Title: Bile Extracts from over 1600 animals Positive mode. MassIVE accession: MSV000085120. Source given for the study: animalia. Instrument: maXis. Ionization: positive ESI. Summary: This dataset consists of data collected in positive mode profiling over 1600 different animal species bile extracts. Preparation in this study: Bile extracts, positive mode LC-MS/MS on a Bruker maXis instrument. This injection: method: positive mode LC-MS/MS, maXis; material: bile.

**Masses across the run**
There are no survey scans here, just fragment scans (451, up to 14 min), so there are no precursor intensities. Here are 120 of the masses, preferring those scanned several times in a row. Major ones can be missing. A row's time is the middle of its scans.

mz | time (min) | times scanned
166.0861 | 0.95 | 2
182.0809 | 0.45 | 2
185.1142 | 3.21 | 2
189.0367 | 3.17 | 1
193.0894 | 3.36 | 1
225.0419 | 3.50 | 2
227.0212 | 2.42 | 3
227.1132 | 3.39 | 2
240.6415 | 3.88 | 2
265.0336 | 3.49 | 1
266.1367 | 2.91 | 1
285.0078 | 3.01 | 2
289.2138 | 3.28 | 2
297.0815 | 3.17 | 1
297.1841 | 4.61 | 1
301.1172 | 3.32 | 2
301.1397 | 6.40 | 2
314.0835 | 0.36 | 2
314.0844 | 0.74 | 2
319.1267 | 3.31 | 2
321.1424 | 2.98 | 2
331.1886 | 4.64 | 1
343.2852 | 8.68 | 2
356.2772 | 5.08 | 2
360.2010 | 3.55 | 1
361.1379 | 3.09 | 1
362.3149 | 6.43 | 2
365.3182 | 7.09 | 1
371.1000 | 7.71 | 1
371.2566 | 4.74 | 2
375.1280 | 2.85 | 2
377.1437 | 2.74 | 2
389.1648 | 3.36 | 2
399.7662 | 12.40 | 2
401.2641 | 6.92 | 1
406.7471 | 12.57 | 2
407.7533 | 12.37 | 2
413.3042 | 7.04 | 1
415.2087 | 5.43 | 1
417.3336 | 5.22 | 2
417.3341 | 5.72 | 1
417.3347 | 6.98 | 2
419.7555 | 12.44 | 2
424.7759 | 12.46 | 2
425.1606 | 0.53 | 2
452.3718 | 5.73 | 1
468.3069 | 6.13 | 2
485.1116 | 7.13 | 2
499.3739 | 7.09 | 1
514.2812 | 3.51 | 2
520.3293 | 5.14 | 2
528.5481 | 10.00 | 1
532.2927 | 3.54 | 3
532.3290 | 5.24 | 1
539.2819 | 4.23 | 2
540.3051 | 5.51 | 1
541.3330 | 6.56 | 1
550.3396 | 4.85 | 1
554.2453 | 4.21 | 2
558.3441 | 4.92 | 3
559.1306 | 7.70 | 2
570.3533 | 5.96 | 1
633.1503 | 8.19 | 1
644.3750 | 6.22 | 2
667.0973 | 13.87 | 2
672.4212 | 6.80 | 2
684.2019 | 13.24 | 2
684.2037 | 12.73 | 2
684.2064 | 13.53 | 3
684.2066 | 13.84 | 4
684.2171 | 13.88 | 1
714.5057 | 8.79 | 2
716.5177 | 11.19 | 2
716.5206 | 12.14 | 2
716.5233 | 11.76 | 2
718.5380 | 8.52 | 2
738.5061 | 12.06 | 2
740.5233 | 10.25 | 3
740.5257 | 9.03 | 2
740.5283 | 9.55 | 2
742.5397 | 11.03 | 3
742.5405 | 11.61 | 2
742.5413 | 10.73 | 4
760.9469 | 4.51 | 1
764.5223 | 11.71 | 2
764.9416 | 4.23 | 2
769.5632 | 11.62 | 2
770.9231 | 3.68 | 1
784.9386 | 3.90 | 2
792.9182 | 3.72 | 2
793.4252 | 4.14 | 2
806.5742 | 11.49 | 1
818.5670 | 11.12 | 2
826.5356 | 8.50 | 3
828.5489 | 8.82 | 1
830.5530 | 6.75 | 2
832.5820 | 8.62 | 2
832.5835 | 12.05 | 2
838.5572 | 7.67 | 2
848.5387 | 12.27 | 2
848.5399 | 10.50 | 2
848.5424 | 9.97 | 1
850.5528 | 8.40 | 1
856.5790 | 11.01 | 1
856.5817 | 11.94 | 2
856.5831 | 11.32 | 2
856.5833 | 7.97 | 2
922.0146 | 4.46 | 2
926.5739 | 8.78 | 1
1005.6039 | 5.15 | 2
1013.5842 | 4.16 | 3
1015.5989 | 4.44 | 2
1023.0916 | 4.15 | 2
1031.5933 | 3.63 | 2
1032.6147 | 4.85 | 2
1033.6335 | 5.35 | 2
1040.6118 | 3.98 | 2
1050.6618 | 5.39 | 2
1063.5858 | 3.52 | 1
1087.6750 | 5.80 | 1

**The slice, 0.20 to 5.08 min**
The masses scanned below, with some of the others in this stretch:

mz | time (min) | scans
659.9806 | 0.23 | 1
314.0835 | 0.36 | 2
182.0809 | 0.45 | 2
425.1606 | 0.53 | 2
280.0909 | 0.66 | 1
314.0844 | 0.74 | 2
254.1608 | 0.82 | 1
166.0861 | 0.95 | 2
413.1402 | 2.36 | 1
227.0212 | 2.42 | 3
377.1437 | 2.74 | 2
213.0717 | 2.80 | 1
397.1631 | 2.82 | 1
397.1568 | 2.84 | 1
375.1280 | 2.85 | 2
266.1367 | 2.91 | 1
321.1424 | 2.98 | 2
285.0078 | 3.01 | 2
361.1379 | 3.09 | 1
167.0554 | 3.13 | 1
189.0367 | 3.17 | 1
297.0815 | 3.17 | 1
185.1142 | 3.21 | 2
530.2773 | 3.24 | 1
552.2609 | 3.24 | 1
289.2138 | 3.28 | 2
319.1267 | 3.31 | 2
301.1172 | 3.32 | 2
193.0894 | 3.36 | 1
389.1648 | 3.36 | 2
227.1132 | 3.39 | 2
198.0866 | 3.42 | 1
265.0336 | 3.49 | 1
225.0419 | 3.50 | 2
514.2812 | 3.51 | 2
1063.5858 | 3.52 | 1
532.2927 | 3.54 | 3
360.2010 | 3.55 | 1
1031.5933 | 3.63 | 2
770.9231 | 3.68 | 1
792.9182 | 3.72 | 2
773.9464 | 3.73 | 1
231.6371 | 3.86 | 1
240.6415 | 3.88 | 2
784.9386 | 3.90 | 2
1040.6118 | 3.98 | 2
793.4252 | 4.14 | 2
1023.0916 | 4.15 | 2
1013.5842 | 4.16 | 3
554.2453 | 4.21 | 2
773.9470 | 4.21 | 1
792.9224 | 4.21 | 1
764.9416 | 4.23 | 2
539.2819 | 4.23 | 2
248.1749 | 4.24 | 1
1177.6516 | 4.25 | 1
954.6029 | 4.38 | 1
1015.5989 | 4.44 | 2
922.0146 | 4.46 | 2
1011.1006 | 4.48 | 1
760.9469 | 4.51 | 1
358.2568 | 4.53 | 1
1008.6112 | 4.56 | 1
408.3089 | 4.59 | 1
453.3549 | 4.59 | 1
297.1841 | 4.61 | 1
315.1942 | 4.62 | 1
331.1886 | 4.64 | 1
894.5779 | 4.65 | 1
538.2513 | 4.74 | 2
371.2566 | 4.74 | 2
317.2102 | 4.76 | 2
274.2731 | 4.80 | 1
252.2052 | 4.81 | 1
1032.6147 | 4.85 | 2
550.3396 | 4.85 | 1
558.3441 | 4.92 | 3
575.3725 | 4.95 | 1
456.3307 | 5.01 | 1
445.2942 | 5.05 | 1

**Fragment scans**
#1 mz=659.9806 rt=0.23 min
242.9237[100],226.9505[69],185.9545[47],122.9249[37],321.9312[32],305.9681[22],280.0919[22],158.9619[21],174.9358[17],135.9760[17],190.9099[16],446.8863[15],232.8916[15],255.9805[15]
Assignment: Likely inorganic or metal-containing ion. This scan alone may not settle the call.

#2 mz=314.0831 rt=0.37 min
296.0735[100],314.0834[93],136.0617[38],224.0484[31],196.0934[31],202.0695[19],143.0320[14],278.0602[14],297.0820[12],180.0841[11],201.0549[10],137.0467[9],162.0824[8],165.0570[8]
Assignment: Tentatively N-Fructosyl pyroglutamate, O=C(O)C1CCC(=O)N1CC1(O)OC(CO)C(O)C1O or a related isomer (C11H17NO8, [M+Na]+). This scan alone may not settle the call.
Ranked candidates for C11H17NO8 [M+Na]+:
- N-Fructosyl pyroglutamate, O=C(O)C1CCC(=O)N1CC1(O)OC(CO)C(O)C1O (16%)
- O=C(O)C1CCC(=O)N1CC1(O)OCC(O)C(O)C1O (8%)
- other (76%)
Annotated peaks:
- 314.0834: C11H17NNaO8+ (precursor)
- 296.0735: C11H15NNaO7+ (H2O lost)
- 196.0934: C8H15NNaO3+
- 136.0617: C4H10NO4+

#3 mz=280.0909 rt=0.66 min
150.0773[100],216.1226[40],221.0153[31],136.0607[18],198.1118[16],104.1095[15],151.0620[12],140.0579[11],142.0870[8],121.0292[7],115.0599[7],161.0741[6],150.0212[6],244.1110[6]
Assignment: Ion formula C8H20NNaO6P+; adduct and structure open. This scan alone may not settle the call.

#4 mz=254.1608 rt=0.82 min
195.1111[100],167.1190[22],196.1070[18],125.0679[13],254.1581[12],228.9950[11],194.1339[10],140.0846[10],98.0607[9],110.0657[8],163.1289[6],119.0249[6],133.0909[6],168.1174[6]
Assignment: Tentatively Verpacamide A, NC(N)=NCCCC1NC(=O)C2CCCN2C1=O or a related isomer (C11H19N5O2, [M+H]+). This scan alone may not settle the call.
Annotated peaks:
- 254.1581: C11H20N5O2+ (precursor)
- 196.1070: C9H14N3O2+ (C2H6N2 lost)
- 195.1111: C10H15N2O2+ (CH5N3 lost)
- 167.1190: C9H15N2O+ (C2H5N3O lost)
- 98.0607: C5H8NO+

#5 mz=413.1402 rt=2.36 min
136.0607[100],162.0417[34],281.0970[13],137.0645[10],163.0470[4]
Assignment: [M+H]+ of C15H20N6O8; best candidate, uncertain: N6-Threonylcarbamoyladenosine, CC(O)C(NC(=O)Nc1ncnc2c1ncn2C1OC(CO)C(O)C1O)C(=O)O. Class: Purine nucleosides.
Ranked candidates for C15H20N6O8 [M+H]+:
- N6-Threonylcarbamoyladenosine, CC(O)C(NC(=O)Nc1ncnc2c1ncn2C1OC(CO)C(O)C1O)C(=O)O (69%)
- other (31%)
Annotated peaks:
- 162.0417: C6H4N5O+

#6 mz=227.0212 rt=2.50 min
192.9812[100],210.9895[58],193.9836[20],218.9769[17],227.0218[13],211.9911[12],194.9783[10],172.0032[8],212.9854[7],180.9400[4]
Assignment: Likely inorganic or metal-containing ion.

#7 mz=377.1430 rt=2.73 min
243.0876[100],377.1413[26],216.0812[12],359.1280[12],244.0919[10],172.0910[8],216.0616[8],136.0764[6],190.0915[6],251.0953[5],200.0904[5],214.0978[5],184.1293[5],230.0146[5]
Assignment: [M+H]+ of C17H20N4O6; best candidate, uncertain: Riboflavin, Cc1cc2nc3c(=O)[nH]c(=O)nc-3n(CC(O)C(O)C(O)CO)c2cc1C. Class: Pteridines and derivatives.
Ranked candidates for C17H20N4O6 [M+H]+:
- Riboflavin, Cc1cc2nc3c(=O)[nH]c(=O)nc-3n(CC(O)C(O)C(O)CO)c2cc1C (58%)
- Cc1ccc2c(nc3c(=O)[nH]c(=O)nc-3n2CC(O)C(O)C(O)CO)c1C (12%)
- other (30%)
Annotated peaks:
- 377.1413: C17H21N4O6+ (precursor)
- 251.0953: C7H15N4O6+
- 216.0812: C16H10N+
- 216.0616: C7H10N3O5+
- 214.0978: C12H12N3O+
- 200.0904: C9H14NO4+
- 136.0764: C8H10NO+

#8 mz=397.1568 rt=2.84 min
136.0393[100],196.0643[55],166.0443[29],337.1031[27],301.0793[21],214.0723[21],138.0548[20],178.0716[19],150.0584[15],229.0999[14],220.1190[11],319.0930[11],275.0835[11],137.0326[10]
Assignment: Tentative formulas, best first: C22H25N2O3S+, score 0.38. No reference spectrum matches.

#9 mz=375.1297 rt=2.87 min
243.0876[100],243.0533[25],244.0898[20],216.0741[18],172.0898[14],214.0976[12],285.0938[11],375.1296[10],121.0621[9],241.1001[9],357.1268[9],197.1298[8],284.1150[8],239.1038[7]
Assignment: Likely formula C17H18N4O6 ([M+H]+, ion C17H19N4O6+). Class: Pteridines and derivatives. This scan alone may not settle the call.
Ranked candidates for C17H18N4O6 [M+H]+:
- Cc1cc2nc3c(=O)[nH]c(=O)nc-3n(CC(O)C(O)C(=O)CO)c2cc1C (24%)
- Cc1cc2nc3c(=O)[nH]c(=O)nc-3n(CC3OC(O)C(O)C3O)c2cc1C (6%)
- other (70%)
Annotated peaks:
- 375.1296: C17H19N4O6+ (precursor)
- 243.0876: C12H11N4O2+
- 214.0976: C12H12N3O+
- 121.0621: C3H9N2O3+

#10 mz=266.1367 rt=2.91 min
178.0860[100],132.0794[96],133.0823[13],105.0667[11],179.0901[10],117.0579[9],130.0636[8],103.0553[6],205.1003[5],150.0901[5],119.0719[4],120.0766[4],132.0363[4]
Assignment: Ion formula C14H20NO4+; adduct and structure open. Class: Carboxylic acids and derivatives.
Annotated peaks:
- 178.0860: C10H12NO2+ (C4H8O2 lost)
- 150.0901: C9H12NO+
- 132.0794: C9H10N+
- 130.0636: C9H8N+
- 103.0553: C8H7+

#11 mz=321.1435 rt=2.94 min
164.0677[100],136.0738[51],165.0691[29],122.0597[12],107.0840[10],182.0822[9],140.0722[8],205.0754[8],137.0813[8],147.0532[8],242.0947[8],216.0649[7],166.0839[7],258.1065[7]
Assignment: Ion formula C16H21N2O5+; adduct and structure open. This scan alone may not settle the call.
Annotated peaks:
- 216.0649: C12H10NO3+
- 205.0754: C14H9N2+
- 182.0822: C9H12NO3+
- 147.0532: C8H7N2O+
- 137.0813: C5H13O4+
- 136.0738: C8H10NO+
- 122.0597: C7H8NO+
- 107.0840: C8H11+

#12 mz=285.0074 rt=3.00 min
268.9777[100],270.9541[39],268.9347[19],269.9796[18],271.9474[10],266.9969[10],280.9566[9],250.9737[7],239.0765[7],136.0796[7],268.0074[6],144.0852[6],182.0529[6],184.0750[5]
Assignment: Likely inorganic or metal-containing ion. This scan alone may not settle the call.

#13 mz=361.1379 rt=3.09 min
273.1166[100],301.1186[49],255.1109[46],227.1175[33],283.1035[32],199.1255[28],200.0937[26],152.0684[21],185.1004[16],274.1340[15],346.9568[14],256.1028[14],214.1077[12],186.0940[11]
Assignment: Likely formula C18H20N2O6 ([M+H]+, ion C18H21N2O6+). This scan alone may not settle the call.
Annotated peaks:
- 301.1186: C16H17N2O4+ (C2H4O2 lost)
- 255.1109: C15H15N2O2+
- 227.1175: C14H15N2O+
- 214.1077: C10H16NO4+

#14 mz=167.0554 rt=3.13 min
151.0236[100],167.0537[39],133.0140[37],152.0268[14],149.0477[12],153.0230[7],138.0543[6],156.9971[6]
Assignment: Likely formula C5H10O6 ([M+H]+, ion C5H11O6+). This scan alone may not settle the call.
Annotated peaks:
- 167.0537: C5H11O6+ (precursor)
- 151.0236: C4H7O6+ (CH4 lost)
- 133.0140: C4H5O5+

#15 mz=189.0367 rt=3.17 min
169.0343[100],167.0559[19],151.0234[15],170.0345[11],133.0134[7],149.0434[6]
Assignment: Elutes with scan 14, and together they fit one molecule, C5H10O6, as [M+H]+ there and [M+Na]+ here. The ion is then C5H10NaO6+.

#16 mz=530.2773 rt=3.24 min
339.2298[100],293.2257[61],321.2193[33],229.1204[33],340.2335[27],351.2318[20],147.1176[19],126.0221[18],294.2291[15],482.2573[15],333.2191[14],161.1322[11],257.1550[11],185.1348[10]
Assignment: Likely formula C26H43NO8S ([M+H]+, ion C26H44NO8S+). This scan alone may not settle the call.
Annotated peaks:
- 482.2573: C25H40NO6S+ (CH4O2 lost)
- 339.2298: C23H31O2+
- 333.2191: C24H29O+
- 321.2193: C23H29O+
- 293.2257: C19H33S+
- 229.1204: C15H17O2+
- 185.1348: C11H21S+
- 161.1322: C12H17+
- 147.1176: C11H15+
- 126.0221: C2H8NO3S+

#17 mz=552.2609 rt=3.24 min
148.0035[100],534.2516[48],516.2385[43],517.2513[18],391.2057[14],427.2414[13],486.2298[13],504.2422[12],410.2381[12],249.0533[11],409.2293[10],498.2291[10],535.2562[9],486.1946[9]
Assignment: Comes out with scan 16, and the two masses fit one molecule, C26H43NO8S, as [M+H]+ there and [M+Na]+ here. So this ion is probably C26H43NNaO8S+.
Annotated peaks:
- 534.2516: C26H41NNaO7S+ (H2O lost)
- 504.2422: C25H39NNaO6S+ (CH4O2 lost)
- 427.2414: C24H36NaO5+
- 410.2381: C22H36NO4S+

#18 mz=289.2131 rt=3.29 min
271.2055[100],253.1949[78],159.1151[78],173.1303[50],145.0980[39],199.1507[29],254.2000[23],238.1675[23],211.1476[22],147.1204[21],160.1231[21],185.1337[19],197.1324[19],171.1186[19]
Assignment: Best ion formula, uncertain: C19H29O2+.
Annotated peaks:
- 271.2055: C19H27O+ (H2O lost)
- 253.1949: C19H25+ (2 H2O lost)
- 211.1476: C16H19+
- 185.1337: C14H17+
- 173.1303: C13H17+
- 159.1151: C12H15+

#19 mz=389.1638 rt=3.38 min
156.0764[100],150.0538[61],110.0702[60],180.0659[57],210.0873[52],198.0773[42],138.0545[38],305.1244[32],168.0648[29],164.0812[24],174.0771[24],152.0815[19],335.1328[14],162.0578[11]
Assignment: Likely formula C15H24N4O8 ([M+H]+, ion C15H25N4O8+). Class: Peptidomimetics.
Ranked candidates for C15H24N4O8 [M+H]+:
- O=C(CCNCC(=O)C(O)C(O)C(O)CO)NC(Cc1cnc[nH]1)C(=O)O (in silico) (17%)
- O=C(CCNCC1(O)OC(CO)C(O)C1O)NC(Cc1cnc[nH]1)C(=O)O (in silico) (3%)
- other (80%)
Annotated peaks:
- 335.1328: C15H19N4O5+ (3 H2O lost)
- 210.0873: C9H12N3O3+
- 198.0773: C9H12NO4+
- 180.0659: C9H10NO3+
- 174.0771: C7H12NO4+
- 168.0648: C8H10NO3+
- 164.0812: C8H10N3O+
- 156.0764: C6H10N3O2+
- 152.0815: C7H10N3O+
- 150.0538: C8H8NO2+
- 138.0545: C7H8NO2+
- 110.0702: C5H8N3+

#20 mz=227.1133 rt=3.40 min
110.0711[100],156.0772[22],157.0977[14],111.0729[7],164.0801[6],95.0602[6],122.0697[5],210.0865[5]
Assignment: [M+H]+, C9H14N4O3, NCCC(=O)NC(Cc1cnc[nH]1)C(=O)O, Carnosine [level 2]. Compound class: Organic acids and derivatives > Peptidomimetics.
Annotated peaks:
- 210.0865: C9H12N3O3+ (NH3 lost)
- 164.0801: C8H10N3O+ (CH5NO2 lost)
- 156.0772: C6H10N3O2+ from *NC(Cc1cnc[nH]1)C(=O)O
- 122.0697: C6H8N3+
- 110.0711: C5H8N3+ histidine immonium
- 95.0602: C5H7N2+

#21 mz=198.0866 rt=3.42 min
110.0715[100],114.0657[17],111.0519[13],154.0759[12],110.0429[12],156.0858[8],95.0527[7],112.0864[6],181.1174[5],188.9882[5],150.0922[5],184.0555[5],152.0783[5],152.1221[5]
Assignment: Tentatively N-Acetylhistidine, CC(=O)NC(Cc1cnc[nH]1)C(=O)O or a related isomer (C8H11N3O3, [M+H]+). Class: Carboxylic acids and derivatives.
Ranked candidates for C8H11N3O3 [M+H]+:
- N-Acetylhistidine, CC(=O)NC(Cc1cnc[nH]1)C(=O)O (34%)
- other (66%)
Annotated peaks:
- 114.0657: C4H8N3O+ (C4H4O2 lost)
- 112.0864: C5H10N3+ (C3H2O3 lost)
- 110.0715: C5H8N3+ (C3H4O3 lost)

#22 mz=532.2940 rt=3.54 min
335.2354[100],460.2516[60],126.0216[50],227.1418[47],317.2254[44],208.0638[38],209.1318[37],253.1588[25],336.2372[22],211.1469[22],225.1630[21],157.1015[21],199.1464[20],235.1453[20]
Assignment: Likely formula C26H45NO8S ([M+H]+, ion C26H46NO8S+).
Ranked candidates for C26H45NO8S [M+H]+:
- CC(CCC(=O)NCCS(=O)(=O)O)C1CCC2(O)C3C(O)CC4CC(O)CC(O)C4(C)C3CCC12C (4%)
- CC(CCC(=O)NCCS(=O)(=O)O)C1CCC2C3C(O)C(O)C4CC(O)CCC4(C)C3CC(O)C12C (in silico) (3%)
- CC(CCC(=O)NCCS(=O)(=O)O)C1CCC2C3C(O)CC4CC(O)CC(O)C4(C)C3CC(O)C12C (in silico) (3%)
- other (90%)
Annotated peaks:
- 460.2516: C26H38NO4S+
- 335.2354: C24H31O+
- 235.1453: C18H19+
- 227.1418: C16H19O+
- 225.1630: C17H21+
- 211.1469: C16H19+
- 209.1318: C16H17+
- 208.0638: C7H14NO4S+
- 199.1464: C15H19+
- 157.1015: C12H13+
- 126.0216: C2H8NO3S+

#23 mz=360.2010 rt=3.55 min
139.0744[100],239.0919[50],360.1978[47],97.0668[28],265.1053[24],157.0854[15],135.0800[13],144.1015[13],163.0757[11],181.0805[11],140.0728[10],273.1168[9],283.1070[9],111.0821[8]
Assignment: Likely formula C17H29NO7 ([M+H]+, ion C17H30NO7+). Class: Fatty Acyls.
Annotated peaks:
- 360.1978: C17H30NO7+ (precursor)
- 265.1053: C14H17O5+
- 163.0757: C10H11O2+
- 157.0854: C8H13O3+
- 144.1015: C7H14NO2+
- 139.0744: C8H11O2+
- 135.0800: C9H11O+

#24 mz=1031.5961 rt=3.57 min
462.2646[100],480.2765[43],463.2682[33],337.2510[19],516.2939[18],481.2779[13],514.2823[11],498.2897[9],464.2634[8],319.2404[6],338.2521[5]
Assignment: Ion formula C52H91N2O14S2+; adduct and structure open. Class: Steroids and steroid derivatives.

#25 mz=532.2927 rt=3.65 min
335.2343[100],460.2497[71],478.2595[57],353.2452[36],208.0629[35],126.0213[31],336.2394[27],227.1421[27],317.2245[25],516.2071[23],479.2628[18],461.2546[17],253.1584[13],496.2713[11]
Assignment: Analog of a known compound (CC(CCC(=O)NCCS(=O)(=O)O)C1CCC2C3C(O)CC4CC(=O)CCC4(C)C3CC(O)C12C); mass difference +18.0106, +H2O. Ion formula C26H46NO8S+. Most simply water added: a hydrated form, or a less dehydrated ion of the same compound, position undetermined. Treat the relationship as a lead only.
Annotated peaks:
- 496.2713: C26H42NO6S+ (2 H2O lost)
- 478.2595: C26H40NO5S+ (3 H2O lost)
- 460.2497: C26H38NO4S+
- 353.2452: C24H33O2+
- 335.2343: C24H31O+
- 317.2245: C24H29+
- 253.1584: C18H21O+
- 227.1421: C16H19O+
- 208.0629: C7H14NO4S+
- 126.0213: C2H8NO3S+

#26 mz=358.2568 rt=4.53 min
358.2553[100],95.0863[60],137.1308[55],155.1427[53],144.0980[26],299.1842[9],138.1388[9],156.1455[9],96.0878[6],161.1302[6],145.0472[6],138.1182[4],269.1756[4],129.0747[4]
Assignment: Ion formula C19H36NO5+; adduct and structure open.
Annotated peaks:
- 358.2553: C19H36NO5+ (precursor)
- 299.1842: C16H27O5+ (C3H9N lost)
- 269.1756: C15H25O4+ (C4H11NO lost)
- 155.1427: C10H19O+
- 137.1308: C10H17+
- 95.0863: C7H11+

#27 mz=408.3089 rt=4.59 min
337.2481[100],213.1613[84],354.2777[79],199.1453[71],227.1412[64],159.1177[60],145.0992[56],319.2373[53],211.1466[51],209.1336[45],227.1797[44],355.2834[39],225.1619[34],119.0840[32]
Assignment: Likely formula C24H41NO4 ([M+H]+, ion C24H42NO4+). Class: Steroids and steroid derivatives.
Ranked candidates for C24H41NO4 [M+H]+:
- CC(CCC(N)=O)C1CCC2C3C(O)CC4CC(O)CCC4(C)C3CC(O)C12C (45%)
- CC(CCC(=O)O)C1CCC2C3C(O)CC4CC(N)CCC4(C)C3CC(O)C12C (5%)
- other (50%)
Annotated peaks:
- 354.2777: C24H36NO+ (3 H2O lost)
- 337.2481: C24H33O+
- 213.1613: C16H21+
- 211.1466: C16H19+
- 209.1336: C16H17+
- 159.1177: C12H15+
- 145.0992: C11H13+
- 119.0840: C9H11+

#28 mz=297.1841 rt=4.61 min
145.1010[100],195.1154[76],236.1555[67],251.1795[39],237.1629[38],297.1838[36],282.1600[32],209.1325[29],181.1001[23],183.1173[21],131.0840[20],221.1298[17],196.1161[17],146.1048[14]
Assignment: Ion formula C20H25O2+; adduct and structure open.
Annotated peaks:
- 297.1838: C20H25O2+ (precursor)
- 251.1795: C19H23+ (CH2O2 lost)
- 237.1629: C18H21+ (C2H4O2 lost)
- 221.1298: C17H17+ (C3H8O2 lost)
- 209.1325: C16H17+ (C4H8O2 lost)
- 195.1154: C15H15+
- 183.1173: C14H15+
- 181.1001: C14H13+
- 145.1010: C11H13+
- 131.0840: C10H11+

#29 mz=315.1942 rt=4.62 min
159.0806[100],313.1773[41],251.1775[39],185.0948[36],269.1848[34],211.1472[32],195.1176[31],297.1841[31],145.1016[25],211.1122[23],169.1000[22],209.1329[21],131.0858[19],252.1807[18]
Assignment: Ion formula C20H27O3+; adduct and structure open.
Annotated peaks:
- 297.1841: C20H25O2+ (H2O lost)
- 251.1775: C19H23+ (CH2O2 + H2O lost)
- 211.1472: C16H19+
- 211.1122: C15H15O+
- 209.1329: C16H17+
- 195.1176: C15H15+
- 185.0948: C13H13O+
- 169.1000: C13H13+
- 159.0806: C11H11O+
- 145.1016: C11H13+
- 131.0858: C10H11+

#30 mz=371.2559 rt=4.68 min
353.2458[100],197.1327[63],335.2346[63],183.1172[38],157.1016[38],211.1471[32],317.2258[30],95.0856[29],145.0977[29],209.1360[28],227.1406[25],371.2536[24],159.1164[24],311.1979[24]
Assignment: Ion formula C24H35O3+; adduct and structure open. Class: Steroids and steroid derivatives.
Annotated peaks:
- 371.2536: C24H35O3+ (precursor)
- 353.2458: C24H33O2+ (H2O lost)
- 335.2346: C24H31O+ (2 H2O lost)
- 317.2258: C24H29+ (3 H2O lost)
- 311.1979: C21H27O2+ (C3H8O lost)
- 227.1406: C16H19O+
- 211.1471: C16H19+
- 197.1327: C15H17+
- 183.1172: C14H15+
- 159.1164: C12H15+
- 157.1016: C12H13+
- 95.0856: C7H11+

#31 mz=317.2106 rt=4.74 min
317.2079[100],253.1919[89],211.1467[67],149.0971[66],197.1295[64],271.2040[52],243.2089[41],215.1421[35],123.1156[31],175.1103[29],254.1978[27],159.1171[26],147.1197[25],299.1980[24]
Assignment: Ion formula C20H29O3+; adduct and structure open.
Annotated peaks:
- 317.2079: C20H29O3+ (precursor)
- 299.1980: C20H27O2+ (H2O lost)
- 271.2040: C19H27O+ (CH2O2 lost)
- 253.1919: C19H25+ (CH2O2 + H2O lost)
- 243.2089: C18H27+ (C2H2O3 lost)
- 215.1421: C15H19O+
- 211.1467: C16H19+
- 175.1103: C12H15O+
- 159.1171: C12H15+
- 149.0971: C10H13O+
- 123.1156: C9H15+

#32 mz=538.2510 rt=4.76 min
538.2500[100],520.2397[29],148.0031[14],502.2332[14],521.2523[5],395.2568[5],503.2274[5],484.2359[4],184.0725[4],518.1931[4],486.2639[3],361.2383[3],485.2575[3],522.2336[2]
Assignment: Ion C27H33FN7O4+; neutral C27H32FN7O4, RDBE 15; structure open.
Annotated peaks:
- 538.2500: C27H33FN7O4+ (precursor)
- 520.2397: C27H31FN7O3+ (H2O lost)
- 502.2332: C27H29FN7O2+ (2 H2O lost)
- 484.2359: C25H31FN5O4+ (C2H2N2 lost)

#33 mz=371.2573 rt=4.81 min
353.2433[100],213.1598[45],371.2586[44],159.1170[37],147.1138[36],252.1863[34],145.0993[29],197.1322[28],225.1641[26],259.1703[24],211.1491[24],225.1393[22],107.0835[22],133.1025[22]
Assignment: Ion formula C24H35O3+; adduct and structure open.
Annotated peaks:
- 371.2586: C24H35O3+ (precursor)
- 353.2433: C24H33O2+ (H2O lost)
- 259.1703: C17H23O2+
- 225.1641: C17H21+
- 211.1491: C16H19+
- 197.1322: C15H17+
- 159.1170: C12H15+
- 145.0993: C11H13+
- 133.1025: C10H13+
- 107.0835: C8H11+

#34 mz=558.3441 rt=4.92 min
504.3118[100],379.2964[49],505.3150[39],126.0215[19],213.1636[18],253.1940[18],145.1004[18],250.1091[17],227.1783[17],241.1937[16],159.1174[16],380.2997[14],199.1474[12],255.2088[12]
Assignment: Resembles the [M+H]+ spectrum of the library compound (CC(CCC(=O)NCCS(=O)(=O)O)C1C(O)CC2C3C(O)CC4CC(O)CCC4(C)C3CCC21C, m/z 516.2990); the precursor differs by +C3H6. That gives C29H51NO7S ([M+H]+). The formula is firmer than the structure.
Annotated peaks:
- 504.3118: C29H46NO4S+ (3 H2O lost)
- 379.2964: C27H39O+
- 255.2088: C19H27+
- 253.1940: C19H25+
- 241.1937: C18H25+
- 227.1783: C17H23+
- 213.1636: C16H21+
- 199.1474: C15H19+
- 159.1174: C12H15+
- 145.1004: C11H13+
- 126.0215: C2H8NO3S+

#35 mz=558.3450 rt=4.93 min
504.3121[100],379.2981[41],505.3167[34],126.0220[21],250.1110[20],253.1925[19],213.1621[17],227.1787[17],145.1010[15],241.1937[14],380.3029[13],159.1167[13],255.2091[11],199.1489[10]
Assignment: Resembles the [M+H]+ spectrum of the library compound (CC(CCC(=O)NCCS(=O)(=O)O)C1C(O)CC2C3C(O)CC4CC(O)CCC4(C)C3CCC21C, m/z 516.2990); the precursor differs by +C3H6. That gives C29H51NO7S ([M+H]+). The formula is firmer than the structure.
Annotated peaks:
- 504.3121: C29H46NO4S+ (3 H2O lost)
- 255.2091: C19H27+
- 253.1925: C19H25+
- 250.1110: C10H20NO4S+
- 241.1937: C18H25+
- 227.1787: C17H23+
- 213.1621: C16H21+
- 159.1167: C12H15+
- 145.1010: C11H13+
- 126.0220: C2H8NO3S+

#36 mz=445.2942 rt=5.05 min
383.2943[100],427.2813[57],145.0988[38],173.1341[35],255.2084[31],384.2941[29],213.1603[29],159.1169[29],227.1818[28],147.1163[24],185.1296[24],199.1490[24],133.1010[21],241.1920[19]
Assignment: Ion formula C27H41O5+; adduct and structure open. Class: Steroids and steroid derivatives.
Annotated peaks:
- 427.2813: C27H39O4+ (H2O lost)
- 383.2943: C26H39O2+ (CH2O3 lost)
- 255.2084: C19H27+
- 241.1920: C18H25+
- 199.1490: C15H19+
- 173.1341: C13H17+
- 159.1169: C12H15+
- 147.1163: C11H15+
- 133.1010: C10H13+

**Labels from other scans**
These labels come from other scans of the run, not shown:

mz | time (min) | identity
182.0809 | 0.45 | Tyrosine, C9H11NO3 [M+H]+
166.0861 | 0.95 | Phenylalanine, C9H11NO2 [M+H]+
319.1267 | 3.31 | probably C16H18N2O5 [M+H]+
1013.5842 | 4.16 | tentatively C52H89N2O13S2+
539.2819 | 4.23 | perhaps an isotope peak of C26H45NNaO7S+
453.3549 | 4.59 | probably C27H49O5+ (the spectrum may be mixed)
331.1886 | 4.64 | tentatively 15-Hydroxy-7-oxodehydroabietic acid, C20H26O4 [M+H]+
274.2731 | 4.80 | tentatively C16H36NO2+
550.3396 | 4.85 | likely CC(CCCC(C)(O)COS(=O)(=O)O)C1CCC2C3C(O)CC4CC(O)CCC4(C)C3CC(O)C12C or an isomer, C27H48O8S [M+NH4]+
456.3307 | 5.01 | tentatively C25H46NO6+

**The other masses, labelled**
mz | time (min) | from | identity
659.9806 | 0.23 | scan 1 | probably an inorganic or metal-containing ion
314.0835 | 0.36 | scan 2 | tentatively N-Fructosyl pyroglutamate or an isomer, C11H17NO8 [M+Na]+
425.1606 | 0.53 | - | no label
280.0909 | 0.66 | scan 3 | probably C8H20NNaO6P+
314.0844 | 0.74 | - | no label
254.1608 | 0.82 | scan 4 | tentatively Verpacamide A or an isomer, C11H19N5O2 [M+H]+
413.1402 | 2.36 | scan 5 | tentatively N6-Threonylcarbamoyladenosine, C15H20N6O8 [M+H]+
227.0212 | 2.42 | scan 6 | probably an inorganic or metal-containing ion
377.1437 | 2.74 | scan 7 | tentatively Riboflavin, C17H20N4O6 [M+H]+
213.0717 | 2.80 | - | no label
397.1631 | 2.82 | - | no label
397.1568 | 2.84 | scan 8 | no label
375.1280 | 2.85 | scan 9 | probably C17H18N4O6 [M+H]+
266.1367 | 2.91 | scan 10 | C14H20NO4+
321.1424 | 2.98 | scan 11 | probably C16H21N2O5+
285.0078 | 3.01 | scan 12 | probably an inorganic or metal-containing ion
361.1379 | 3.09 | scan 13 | probably C18H20N2O6 [M+H]+
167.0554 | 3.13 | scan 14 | probably C5H10O6 [M+H]+
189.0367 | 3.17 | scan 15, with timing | probably [M+Na]+ of the molecule that gives 167.0554 (C5H10O6)
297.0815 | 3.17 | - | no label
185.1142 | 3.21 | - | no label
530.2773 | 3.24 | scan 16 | probably C26H43NO8S [M+H]+
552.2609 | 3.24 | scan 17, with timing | probably [M+Na]+ of the molecule that gives 530.2773 (C26H43NO8S)
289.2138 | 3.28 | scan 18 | tentatively C19H29O2+
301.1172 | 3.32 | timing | probably [M+H-H2O]+ of the molecule that gives 319.1267 (C16H18N2O5)
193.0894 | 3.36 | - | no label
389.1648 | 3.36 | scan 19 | probably C15H24N4O8 [M+H]+
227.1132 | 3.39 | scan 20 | putatively Carnosine, C9H14N4O3 [M+H]+
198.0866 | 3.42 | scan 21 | tentatively N-Acetylhistidine or an isomer, C8H11N3O3 [M+H]+
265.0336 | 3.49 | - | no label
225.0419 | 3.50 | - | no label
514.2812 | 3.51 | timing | probably [M+H-H2O]+ of the molecule that gives 532.2927 (C26H45NO8S)
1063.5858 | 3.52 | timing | probably [2M+H]+ of the molecule that gives 532.2927 (C26H45NO8S)
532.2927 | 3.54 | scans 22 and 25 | probably C26H45NO8S [M+H]+
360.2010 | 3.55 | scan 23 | probably C17H29NO7 [M+H]+
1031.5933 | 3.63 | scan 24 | C52H91N2O14S2+
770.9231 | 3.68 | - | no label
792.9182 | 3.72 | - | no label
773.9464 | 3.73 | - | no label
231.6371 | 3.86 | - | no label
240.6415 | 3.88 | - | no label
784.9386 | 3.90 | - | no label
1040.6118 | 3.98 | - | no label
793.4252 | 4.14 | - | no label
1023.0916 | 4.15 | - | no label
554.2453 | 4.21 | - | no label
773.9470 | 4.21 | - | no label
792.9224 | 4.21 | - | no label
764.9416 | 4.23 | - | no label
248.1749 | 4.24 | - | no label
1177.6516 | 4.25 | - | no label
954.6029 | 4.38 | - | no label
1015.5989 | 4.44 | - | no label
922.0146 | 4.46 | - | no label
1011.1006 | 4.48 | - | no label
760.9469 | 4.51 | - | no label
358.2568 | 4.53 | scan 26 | C19H36NO5+
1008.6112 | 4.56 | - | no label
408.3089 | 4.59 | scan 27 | probably C24H41NO4 [M+H]+
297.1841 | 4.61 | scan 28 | C20H25O2+
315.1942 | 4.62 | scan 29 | C20H27O3+
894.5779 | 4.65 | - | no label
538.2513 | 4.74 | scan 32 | C27H33FN7O4+
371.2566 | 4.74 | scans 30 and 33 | C24H35O3+
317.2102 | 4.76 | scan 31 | C20H29O3+
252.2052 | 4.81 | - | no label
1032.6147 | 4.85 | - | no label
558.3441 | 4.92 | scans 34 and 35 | probably C29H51NO7S [M+H]+
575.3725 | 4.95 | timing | probably [M+NH4]+ of the molecule that gives 558.3441 (C29H51NO7S)
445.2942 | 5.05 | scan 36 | C27H41O5+

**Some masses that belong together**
- At 3.13 min, 2 masses probably come from one molecule, C5H10O6: 167.0554 [M+H]+ and 189.0367 [M+Na]+.
- At 3.24 min, 2 masses probably come from one molecule, C26H43NO8S: 530.2773 [M+H]+ and 552.2609 [M+Na]+.
- At 3.31 min, 2 masses probably come from one molecule, C16H18N2O5: 319.1267 [M+H]+ and 301.1172 [M+H-H2O]+.
- At 3.54 min, 3 masses probably come from one molecule, C26H45NO8S: 532.2927 [M+H]+, 514.2812 [M+H-H2O]+ and 1063.5858 [2M+H]+.
- At 4.92 min, 2 masses probably come from one molecule, C29H51NO7S: 558.3441 [M+H]+ and 575.3725 [M+NH4]+.